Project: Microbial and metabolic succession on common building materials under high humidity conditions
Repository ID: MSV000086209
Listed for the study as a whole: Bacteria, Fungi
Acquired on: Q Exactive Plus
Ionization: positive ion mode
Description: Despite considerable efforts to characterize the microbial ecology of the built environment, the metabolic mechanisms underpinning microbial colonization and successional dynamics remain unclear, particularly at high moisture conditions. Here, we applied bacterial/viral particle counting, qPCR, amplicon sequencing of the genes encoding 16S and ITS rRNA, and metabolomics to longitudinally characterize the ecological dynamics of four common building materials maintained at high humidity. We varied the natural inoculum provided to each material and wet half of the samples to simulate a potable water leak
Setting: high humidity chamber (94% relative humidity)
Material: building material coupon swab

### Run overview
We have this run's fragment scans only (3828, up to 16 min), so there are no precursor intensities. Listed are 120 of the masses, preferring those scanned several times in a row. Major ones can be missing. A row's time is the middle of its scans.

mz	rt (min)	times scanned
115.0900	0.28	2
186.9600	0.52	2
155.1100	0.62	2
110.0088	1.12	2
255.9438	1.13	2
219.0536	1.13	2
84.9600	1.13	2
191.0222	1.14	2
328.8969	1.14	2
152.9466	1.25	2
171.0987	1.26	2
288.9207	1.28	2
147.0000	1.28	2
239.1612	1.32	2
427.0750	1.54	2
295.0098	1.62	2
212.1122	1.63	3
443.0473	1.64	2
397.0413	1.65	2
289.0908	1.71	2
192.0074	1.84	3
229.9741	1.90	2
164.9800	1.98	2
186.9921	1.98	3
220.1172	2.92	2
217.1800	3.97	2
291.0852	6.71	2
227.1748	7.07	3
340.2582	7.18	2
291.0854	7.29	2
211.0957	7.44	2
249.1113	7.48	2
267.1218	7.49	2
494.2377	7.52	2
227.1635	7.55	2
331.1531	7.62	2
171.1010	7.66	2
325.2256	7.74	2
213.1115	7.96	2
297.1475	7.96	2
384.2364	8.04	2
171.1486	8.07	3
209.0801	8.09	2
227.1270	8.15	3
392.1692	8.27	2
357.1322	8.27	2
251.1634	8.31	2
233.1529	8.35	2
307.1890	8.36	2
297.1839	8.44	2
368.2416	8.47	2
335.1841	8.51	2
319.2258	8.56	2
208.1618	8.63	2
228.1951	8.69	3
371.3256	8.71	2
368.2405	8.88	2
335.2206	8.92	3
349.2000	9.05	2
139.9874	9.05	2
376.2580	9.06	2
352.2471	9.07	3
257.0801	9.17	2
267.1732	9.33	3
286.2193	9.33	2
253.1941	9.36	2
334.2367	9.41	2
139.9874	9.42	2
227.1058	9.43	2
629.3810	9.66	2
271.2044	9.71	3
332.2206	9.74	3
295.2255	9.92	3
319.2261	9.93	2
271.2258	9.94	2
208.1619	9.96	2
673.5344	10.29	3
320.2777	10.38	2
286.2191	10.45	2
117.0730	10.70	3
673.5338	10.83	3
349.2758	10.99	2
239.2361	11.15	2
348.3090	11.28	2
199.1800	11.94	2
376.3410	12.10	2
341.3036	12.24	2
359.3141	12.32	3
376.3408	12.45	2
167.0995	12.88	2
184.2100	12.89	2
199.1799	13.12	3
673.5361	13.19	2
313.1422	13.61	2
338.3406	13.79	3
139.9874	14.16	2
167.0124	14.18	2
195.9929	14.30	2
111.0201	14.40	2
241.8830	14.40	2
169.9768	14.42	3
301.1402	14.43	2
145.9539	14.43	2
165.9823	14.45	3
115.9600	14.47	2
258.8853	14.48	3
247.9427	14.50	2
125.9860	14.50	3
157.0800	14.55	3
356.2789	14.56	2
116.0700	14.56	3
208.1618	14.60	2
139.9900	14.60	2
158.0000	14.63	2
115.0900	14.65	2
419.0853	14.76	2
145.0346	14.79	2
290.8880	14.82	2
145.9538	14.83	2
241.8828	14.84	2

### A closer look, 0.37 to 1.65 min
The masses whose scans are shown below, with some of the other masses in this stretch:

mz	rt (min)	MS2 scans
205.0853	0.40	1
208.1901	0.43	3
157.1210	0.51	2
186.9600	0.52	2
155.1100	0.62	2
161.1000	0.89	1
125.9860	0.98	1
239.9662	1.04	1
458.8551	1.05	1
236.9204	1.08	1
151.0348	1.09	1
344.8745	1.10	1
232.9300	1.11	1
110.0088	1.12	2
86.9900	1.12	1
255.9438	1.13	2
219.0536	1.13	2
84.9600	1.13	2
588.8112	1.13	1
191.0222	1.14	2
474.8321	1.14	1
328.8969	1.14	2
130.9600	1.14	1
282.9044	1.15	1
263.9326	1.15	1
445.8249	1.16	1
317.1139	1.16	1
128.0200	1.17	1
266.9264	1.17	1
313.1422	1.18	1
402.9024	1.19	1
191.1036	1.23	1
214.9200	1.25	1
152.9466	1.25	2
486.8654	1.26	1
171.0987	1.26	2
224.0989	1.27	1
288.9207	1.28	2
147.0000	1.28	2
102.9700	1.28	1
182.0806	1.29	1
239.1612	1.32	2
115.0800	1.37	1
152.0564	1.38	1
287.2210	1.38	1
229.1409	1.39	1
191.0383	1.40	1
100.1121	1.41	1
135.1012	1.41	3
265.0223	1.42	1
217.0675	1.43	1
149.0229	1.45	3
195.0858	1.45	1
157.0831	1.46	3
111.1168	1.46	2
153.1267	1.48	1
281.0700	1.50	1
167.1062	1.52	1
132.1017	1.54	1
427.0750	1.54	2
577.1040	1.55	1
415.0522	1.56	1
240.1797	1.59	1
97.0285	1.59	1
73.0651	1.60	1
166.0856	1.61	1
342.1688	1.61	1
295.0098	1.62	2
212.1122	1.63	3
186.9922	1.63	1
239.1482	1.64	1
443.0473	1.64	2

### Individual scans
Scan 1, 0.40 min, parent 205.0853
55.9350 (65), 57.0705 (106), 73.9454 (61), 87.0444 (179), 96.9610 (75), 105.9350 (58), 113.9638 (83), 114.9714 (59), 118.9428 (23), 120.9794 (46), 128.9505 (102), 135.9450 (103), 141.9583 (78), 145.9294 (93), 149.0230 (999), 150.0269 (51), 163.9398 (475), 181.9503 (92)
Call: Tentatively Monobutyl phthalate, CCCCOC(=O)c1ccccc1C(=O)O or a related isomer (C12H14O4, [M+H-H2O]+). (p = 0.67).
Assigned peaks: m/z 149.0230 C8H5O3+ (loss of C4H8); m/z 87.0444 C4H7O2+ (loss of C8H6O); m/z 57.0705 C4H9+ (loss of C8H4O3)
Ranked candidates for C12H14O4 [M+H-H2O]+: 30% Monobutyl phthalate, CCCCOC(=O)c1ccccc1C(=O)O; 70% not listed

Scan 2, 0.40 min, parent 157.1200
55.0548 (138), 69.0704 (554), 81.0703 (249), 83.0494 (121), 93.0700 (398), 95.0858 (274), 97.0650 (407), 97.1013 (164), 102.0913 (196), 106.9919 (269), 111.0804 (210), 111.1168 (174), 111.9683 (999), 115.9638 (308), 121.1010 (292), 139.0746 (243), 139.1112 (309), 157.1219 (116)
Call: Composition C9H17O2+; not identified further. (p = 0.92).
Assigned peaks: m/z 157.1219 precursor; m/z 139.1112 C9H15O+ (loss of H2O); m/z 121.1010 C9H13+ (loss of 2 H2O); m/z 111.1168 C8H15+ (loss of CH2O2); m/z 111.0804 C7H11O+ (loss of C2H6O); m/z 97.1013 C7H13+ (loss of C2H4O2); m/z 97.0650 C6H9O+ (loss of C3H8O); m/z 95.0858 C7H11+ (loss of C2H6O2); m/z 93.0700 C7H9+; m/z 83.0494 C5H7O+ (loss of C4H10O); m/z 81.0703 C6H9+ (loss of C3H8O2); m/z 69.0704 C5H9+ (loss of C4H8O2); m/z 55.0548 C4H7+ (loss of C5H10O2)

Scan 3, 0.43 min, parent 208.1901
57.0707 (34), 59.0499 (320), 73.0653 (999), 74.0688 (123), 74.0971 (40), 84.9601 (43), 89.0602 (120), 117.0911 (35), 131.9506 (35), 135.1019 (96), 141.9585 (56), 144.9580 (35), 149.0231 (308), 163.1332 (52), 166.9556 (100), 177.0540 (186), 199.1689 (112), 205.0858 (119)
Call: Ion C10H26NO3+, likely [M+NH4]+ of C10H22O3; structure open. (p = 0.82).
Assigned peaks: m/z 163.1332 C8H19O3+ (loss of C2H7N); m/z 135.1019 C6H15O3+ (loss of C4H11N); m/z 89.0602 C4H9O2+; m/z 73.0653 C4H9O+; m/z 59.0499 C3H7O+

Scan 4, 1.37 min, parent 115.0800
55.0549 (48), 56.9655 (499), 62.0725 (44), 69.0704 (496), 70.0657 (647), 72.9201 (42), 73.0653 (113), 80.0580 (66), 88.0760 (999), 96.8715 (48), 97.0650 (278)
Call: Not annotated.

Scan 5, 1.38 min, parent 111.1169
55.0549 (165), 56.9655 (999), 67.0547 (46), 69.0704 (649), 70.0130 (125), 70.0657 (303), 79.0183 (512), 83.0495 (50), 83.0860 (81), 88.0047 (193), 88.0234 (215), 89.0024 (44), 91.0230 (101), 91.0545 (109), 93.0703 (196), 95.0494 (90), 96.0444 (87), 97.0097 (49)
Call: Losses from the precursor: C3H6 to 69.0704, C4H8 to 55.0549. Fragments with one fitting formula: 83.0860 C6H11+, 69.0704 C5H9+, 55.0549 C4H7+.

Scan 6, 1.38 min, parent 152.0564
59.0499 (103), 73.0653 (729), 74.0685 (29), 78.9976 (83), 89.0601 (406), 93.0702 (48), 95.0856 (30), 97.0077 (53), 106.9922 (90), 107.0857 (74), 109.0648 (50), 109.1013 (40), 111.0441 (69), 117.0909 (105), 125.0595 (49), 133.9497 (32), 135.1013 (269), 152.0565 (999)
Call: Composition C5H6N5O+; not identified further. Some main peaks are unassigned, so the spectrum may be mixed.

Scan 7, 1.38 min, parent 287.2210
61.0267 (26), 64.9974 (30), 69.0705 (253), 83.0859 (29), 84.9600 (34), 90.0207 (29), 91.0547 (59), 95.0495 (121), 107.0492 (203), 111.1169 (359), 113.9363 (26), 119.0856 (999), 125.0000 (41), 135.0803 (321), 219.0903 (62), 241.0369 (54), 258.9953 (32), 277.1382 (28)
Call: Likely 2,2,4-Trimethyl-1,3-pentadienol diisobutyrate, CC(C)C(=O)OCC(C)(C)C(OC(=O)C(C)C)C(C)C (C16H30O4, [M+H]+). (p = 0.80).
Assigned peaks: m/z 135.0803 C9H11O+; m/z 119.0856 C9H11+; m/z 111.1169 C8H15+ (loss of C8H16O4); m/z 107.0492 C7H7O+; m/z 95.0495 C6H7O+; m/z 91.0547 C7H7+; m/z 69.0705 C5H9+
Ranked candidates for C16H30O4 [M+H]+: 80% 2,2,4-Trimethyl-1,3-pentadienol diisobutyrate, CC(C)C(=O)OCC(C)(C)C(OC(=O)C(C)C)C(C)C; 20% not listed

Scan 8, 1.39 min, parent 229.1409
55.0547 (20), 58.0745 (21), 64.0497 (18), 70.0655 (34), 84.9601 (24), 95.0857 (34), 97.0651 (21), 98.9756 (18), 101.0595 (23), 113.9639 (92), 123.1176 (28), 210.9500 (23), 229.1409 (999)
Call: Fragments with one fitting formula: 70.0655 C4H8N+. Often a marker: 70.0655 (proline immonium); isomers are possible.

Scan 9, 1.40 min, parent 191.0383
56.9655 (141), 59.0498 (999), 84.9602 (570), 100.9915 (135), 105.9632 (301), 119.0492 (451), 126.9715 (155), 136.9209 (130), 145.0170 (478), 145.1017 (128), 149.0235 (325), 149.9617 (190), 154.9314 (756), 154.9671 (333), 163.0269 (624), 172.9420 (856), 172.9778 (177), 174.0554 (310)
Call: Likely calcium adduct ion: CaC6H14NOCl+. (p = 0.64)

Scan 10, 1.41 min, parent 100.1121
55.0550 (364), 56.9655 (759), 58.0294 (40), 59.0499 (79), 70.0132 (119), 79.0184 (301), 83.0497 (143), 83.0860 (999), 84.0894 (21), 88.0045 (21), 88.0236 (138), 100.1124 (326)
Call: Composition C6H14N+; not identified further.

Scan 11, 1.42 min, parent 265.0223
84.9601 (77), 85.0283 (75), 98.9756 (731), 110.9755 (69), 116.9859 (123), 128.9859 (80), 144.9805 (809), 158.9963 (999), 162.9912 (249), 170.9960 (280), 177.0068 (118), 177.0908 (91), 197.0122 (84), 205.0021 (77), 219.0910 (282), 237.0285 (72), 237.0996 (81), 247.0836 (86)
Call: Likely calcium adduct ion: CaC7H13O8+. (p = 0.68)

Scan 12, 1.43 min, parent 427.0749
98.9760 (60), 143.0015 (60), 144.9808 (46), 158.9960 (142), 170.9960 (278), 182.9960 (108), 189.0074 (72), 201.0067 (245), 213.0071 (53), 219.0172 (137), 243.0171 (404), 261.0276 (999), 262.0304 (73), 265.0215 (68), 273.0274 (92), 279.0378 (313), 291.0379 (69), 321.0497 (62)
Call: Likely metal adduct ion. (p = 0.58)

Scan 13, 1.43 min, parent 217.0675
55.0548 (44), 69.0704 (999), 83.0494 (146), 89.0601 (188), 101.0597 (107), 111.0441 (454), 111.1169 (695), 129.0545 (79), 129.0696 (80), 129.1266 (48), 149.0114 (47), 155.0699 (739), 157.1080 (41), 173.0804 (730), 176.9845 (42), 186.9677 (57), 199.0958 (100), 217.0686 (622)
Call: Ion C7H14NaO6+, likely [M+Na]+ of C7H14O6; structure open.

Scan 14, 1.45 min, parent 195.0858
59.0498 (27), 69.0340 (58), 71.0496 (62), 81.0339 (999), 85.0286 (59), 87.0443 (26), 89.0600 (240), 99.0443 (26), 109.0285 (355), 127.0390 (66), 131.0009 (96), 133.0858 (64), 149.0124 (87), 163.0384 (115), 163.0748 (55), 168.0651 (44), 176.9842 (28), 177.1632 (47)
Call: Comes out with scan 13, and the two masses fit one molecule, C7H14O6, as [M+Na]+ there and [M+H]+ here. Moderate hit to Quebrachitol, C1(OC)C(O)C(O)C(O)C(O)C1O; C7H14O6 as [M+H]+. The formula is firmer than the structure. (Organic oxygen compounds > Organooxygen compounds).
Assigned peaks: m/z 127.0390 C6H7O3+; m/z 109.0285 C6H5O2+; m/z 99.0443 C5H7O2+; m/z 85.0286 C4H5O2+; m/z 81.0339 C5H5O+; m/z 71.0496 C4H7O+ (loss of C3H8O5); m/z 69.0340 C4H5O+

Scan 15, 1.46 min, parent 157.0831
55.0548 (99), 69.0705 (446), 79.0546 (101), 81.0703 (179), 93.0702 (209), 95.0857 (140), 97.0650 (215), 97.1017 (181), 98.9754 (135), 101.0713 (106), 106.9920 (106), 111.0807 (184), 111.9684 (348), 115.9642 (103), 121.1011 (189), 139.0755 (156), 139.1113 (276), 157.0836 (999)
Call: Tentative composition C6H14NaO3+. This scan alone may not settle the call.

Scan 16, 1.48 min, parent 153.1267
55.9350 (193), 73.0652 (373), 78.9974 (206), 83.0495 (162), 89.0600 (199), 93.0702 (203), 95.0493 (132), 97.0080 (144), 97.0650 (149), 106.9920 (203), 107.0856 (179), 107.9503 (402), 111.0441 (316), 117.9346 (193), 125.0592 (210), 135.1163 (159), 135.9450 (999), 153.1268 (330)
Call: Ion C10H17O+, likely [M+H]+ of C10H16O; structure open. Some main peaks are unassigned, so the spectrum may be mixed.

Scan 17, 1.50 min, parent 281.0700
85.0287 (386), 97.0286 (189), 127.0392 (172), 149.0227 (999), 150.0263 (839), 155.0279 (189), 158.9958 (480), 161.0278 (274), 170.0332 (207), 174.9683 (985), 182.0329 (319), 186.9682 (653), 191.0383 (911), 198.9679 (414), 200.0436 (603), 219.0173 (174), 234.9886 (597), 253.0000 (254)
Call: Tentative composition C11H13N4O3S+.

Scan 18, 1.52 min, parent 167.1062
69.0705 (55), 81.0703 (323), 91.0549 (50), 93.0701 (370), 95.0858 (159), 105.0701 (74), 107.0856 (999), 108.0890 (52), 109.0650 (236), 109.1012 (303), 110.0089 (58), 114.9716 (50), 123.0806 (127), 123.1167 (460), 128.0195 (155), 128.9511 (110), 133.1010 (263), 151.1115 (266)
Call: Ion C10H15O2+, likely [M+H]+ of C10H14O2; structure open. (p = 0.75).
Assigned peaks: m/z 123.1167 C9H15+ (loss of CO2); m/z 123.0806 C8H11O+ (loss of C2H4O); m/z 109.1012 C8H13+ (loss of C2H2O2); m/z 109.0650 C7H9O+ (loss of C3H6O); m/z 107.0856 C8H11+ (loss of C2H4O2); m/z 105.0701 C8H9+ (loss of C2H6O2); m/z 95.0858 C7H11+ (loss of C3H4O2); m/z 93.0701 C7H9+ (loss of C3H6O2); m/z 91.0549 C7H7+ (loss of C3H8O2); m/z 81.0703 C6H9+ (loss of C4H6O2); m/z 69.0705 C5H9+ (loss of C5H6O2)
Ranked candidates for C10H14O2 [M+H]+: 7% Nepetalactone, CC1=COC(=O)C2C(C)CCC12; 4% Wine lactone, CC1=CC2OC(=O)C(C)C2CC1; 89% not listed

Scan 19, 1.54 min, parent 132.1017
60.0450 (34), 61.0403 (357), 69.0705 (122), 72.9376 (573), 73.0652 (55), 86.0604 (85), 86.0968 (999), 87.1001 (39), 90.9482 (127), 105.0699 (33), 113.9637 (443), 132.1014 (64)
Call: Ion C6H14NO2+, likely [M+H]+ of C6H13NO2; structure open. Some main peaks are unassigned, so the spectrum may be mixed.

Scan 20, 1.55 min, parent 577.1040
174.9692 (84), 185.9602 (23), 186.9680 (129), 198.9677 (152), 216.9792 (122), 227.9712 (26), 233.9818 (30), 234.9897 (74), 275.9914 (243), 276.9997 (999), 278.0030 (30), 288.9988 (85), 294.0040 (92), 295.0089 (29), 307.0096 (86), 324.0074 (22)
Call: Unassigned.

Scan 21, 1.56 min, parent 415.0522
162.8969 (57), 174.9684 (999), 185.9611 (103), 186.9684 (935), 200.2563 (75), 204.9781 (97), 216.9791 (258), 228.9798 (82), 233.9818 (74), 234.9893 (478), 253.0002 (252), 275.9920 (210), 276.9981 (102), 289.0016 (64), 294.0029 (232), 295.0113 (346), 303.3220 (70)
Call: Likely inorganic or metal-containing ion. (p = 0.80)

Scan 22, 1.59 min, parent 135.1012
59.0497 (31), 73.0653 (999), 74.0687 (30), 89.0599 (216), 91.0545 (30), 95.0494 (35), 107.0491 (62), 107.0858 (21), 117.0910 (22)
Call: Likely 2-(2-Ethoxyethoxy)ethanol, CCOCCOCCO (C6H14O3, [M+H]+). (p = 0.80).
Assigned peaks: m/z 89.0599 C4H9O2+ (loss of C2H6O); m/z 73.0653 C4H9O+ from *CCOCC
Ranked candidates for C6H14O3 [M+H]+: 80% 2-(2-Ethoxyethoxy)ethanol, CCOCCOCCO; 20% not listed

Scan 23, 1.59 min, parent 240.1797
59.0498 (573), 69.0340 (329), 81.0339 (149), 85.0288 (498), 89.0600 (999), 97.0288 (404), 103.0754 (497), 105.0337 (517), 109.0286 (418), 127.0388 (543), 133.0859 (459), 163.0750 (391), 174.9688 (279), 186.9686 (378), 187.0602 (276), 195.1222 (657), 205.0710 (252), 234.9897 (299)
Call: Composition C10H26NO5+; not identified further. This scan alone may not settle the call.

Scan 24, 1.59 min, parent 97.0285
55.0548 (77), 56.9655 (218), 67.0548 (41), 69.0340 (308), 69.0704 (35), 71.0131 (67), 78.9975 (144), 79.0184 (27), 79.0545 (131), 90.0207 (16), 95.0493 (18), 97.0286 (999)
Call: Tentative composition C5H5O2+.

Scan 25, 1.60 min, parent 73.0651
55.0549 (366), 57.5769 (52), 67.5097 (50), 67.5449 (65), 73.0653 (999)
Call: Ion C4H9O+, likely [M+H]+ of C4H8O; structure open. (p = 0.89). Likely class: Organooxygen compounds. This scan alone may not settle the call.
Assigned peaks: m/z 73.0653 precursor; m/z 55.0549 C4H7+ (loss of H2O)
Ranked candidates for C4H8O [M+H]+: 29% Butanone, CCC(C)=O; 8% 2-methylpropanal, CC(C)C=O; 6% 3-Buten-1-ol, C=CCCO; 5% Cyclobutanol, OC1CCC1; 52% not listed

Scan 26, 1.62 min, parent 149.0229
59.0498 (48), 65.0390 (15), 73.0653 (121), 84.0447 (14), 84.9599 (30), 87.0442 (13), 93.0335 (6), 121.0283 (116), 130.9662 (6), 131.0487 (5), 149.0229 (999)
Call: Composition C8H5O3+; not identified further.

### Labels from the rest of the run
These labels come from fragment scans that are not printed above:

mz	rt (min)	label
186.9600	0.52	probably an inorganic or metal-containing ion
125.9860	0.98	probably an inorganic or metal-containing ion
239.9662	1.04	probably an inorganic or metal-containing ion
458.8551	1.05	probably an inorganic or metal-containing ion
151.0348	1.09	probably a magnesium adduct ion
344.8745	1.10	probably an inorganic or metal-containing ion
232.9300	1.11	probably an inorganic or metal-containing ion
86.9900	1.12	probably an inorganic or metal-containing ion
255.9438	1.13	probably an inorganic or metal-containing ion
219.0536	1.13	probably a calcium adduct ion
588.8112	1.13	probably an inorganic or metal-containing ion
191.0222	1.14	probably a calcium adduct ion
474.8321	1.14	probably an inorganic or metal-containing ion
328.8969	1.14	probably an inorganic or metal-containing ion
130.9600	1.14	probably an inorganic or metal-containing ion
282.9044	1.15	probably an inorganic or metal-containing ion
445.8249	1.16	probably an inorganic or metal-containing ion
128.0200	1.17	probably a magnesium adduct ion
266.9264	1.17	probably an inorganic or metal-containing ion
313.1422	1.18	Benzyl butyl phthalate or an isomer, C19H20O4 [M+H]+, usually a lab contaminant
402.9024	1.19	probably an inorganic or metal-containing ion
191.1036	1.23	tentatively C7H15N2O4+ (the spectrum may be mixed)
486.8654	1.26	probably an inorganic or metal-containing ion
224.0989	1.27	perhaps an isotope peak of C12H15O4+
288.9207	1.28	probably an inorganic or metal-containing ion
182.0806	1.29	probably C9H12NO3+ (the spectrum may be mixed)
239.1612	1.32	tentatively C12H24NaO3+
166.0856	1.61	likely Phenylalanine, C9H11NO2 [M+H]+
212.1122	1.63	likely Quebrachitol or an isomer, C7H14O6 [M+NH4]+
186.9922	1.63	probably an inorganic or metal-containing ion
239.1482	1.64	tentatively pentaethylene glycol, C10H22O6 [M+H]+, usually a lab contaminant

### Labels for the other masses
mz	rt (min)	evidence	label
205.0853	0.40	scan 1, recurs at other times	tentatively Monobutyl phthalate or an isomer, C12H14O4 [M+H-H2O]+, usually a lab contaminant (perhaps background, or a peak's tail)
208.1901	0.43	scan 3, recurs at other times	probably C10H22O3 [M+NH4]+ (perhaps background, or a peak's tail)
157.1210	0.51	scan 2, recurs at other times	C9H17O2+ (perhaps background, or a peak's tail)
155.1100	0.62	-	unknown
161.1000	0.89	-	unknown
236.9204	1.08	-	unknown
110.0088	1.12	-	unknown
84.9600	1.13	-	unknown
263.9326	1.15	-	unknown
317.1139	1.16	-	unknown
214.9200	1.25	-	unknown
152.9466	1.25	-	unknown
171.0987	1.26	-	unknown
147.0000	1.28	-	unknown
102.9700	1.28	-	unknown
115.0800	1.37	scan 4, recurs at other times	unknown (perhaps background, or a peak's tail)
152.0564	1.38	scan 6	probably C5H6N5O+ (the spectrum may be mixed)
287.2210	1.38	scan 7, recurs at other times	likely 2,2,4-Trimethyl-1,3-pentadienol diisobutyrate, C16H30O4 [M+H]+, usually a lab contaminant (perhaps background, or a peak's tail)
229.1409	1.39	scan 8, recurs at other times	unknown (perhaps background, or a peak's tail)
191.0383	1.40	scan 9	probably a calcium adduct ion
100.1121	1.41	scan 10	probably C6H14N+
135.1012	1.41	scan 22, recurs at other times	likely 2-(2-Ethoxyethoxy)ethanol, C6H14O3 [M+H]+, usually a lab contaminant (perhaps background, or a peak's tail)
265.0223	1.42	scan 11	probably a calcium adduct ion
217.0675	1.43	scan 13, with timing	probably [M+Na]+ of the molecule that gives 195.0858 (tentatively Quebrachitol or an isomer)
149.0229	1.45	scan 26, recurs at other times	probably C8H5O3+ (perhaps background, or a peak's tail)
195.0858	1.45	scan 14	tentatively Quebrachitol or an isomer, C7H14O6 [M+H]+
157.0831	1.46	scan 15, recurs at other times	tentatively C6H14NaO3+ (perhaps background, or a peak's tail)
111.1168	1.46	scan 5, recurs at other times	unknown (perhaps background, or a peak's tail)
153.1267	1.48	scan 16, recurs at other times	probably C10H16O [M+H]+ (the spectrum may be mixed) (perhaps background, or a peak's tail)
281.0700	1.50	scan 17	tentatively C11H13N4O3S+
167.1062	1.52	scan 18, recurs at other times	probably C10H14O2 [M+H]+ (perhaps background, or a peak's tail)
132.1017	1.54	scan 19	probably C6H13NO2 [M+H]+ (the spectrum may be mixed)
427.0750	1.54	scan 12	probably a metal adduct ion
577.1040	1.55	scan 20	unknown
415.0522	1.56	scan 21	probably an inorganic or metal-containing ion
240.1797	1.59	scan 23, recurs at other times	probably C10H26NO5+ (perhaps background, or a peak's tail)
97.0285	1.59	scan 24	tentatively C5H5O2+
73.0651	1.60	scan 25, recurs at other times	probably C4H8O [M+H]+ (perhaps background, or a peak's tail)
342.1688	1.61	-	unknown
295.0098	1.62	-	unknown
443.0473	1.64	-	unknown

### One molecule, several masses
- At 1.45 min, 2 masses probably come from one molecule, tentatively Quebrachitol or an isomer (C7H14O6): 195.0858 [M+H]+ and 217.0675 [M+Na]+.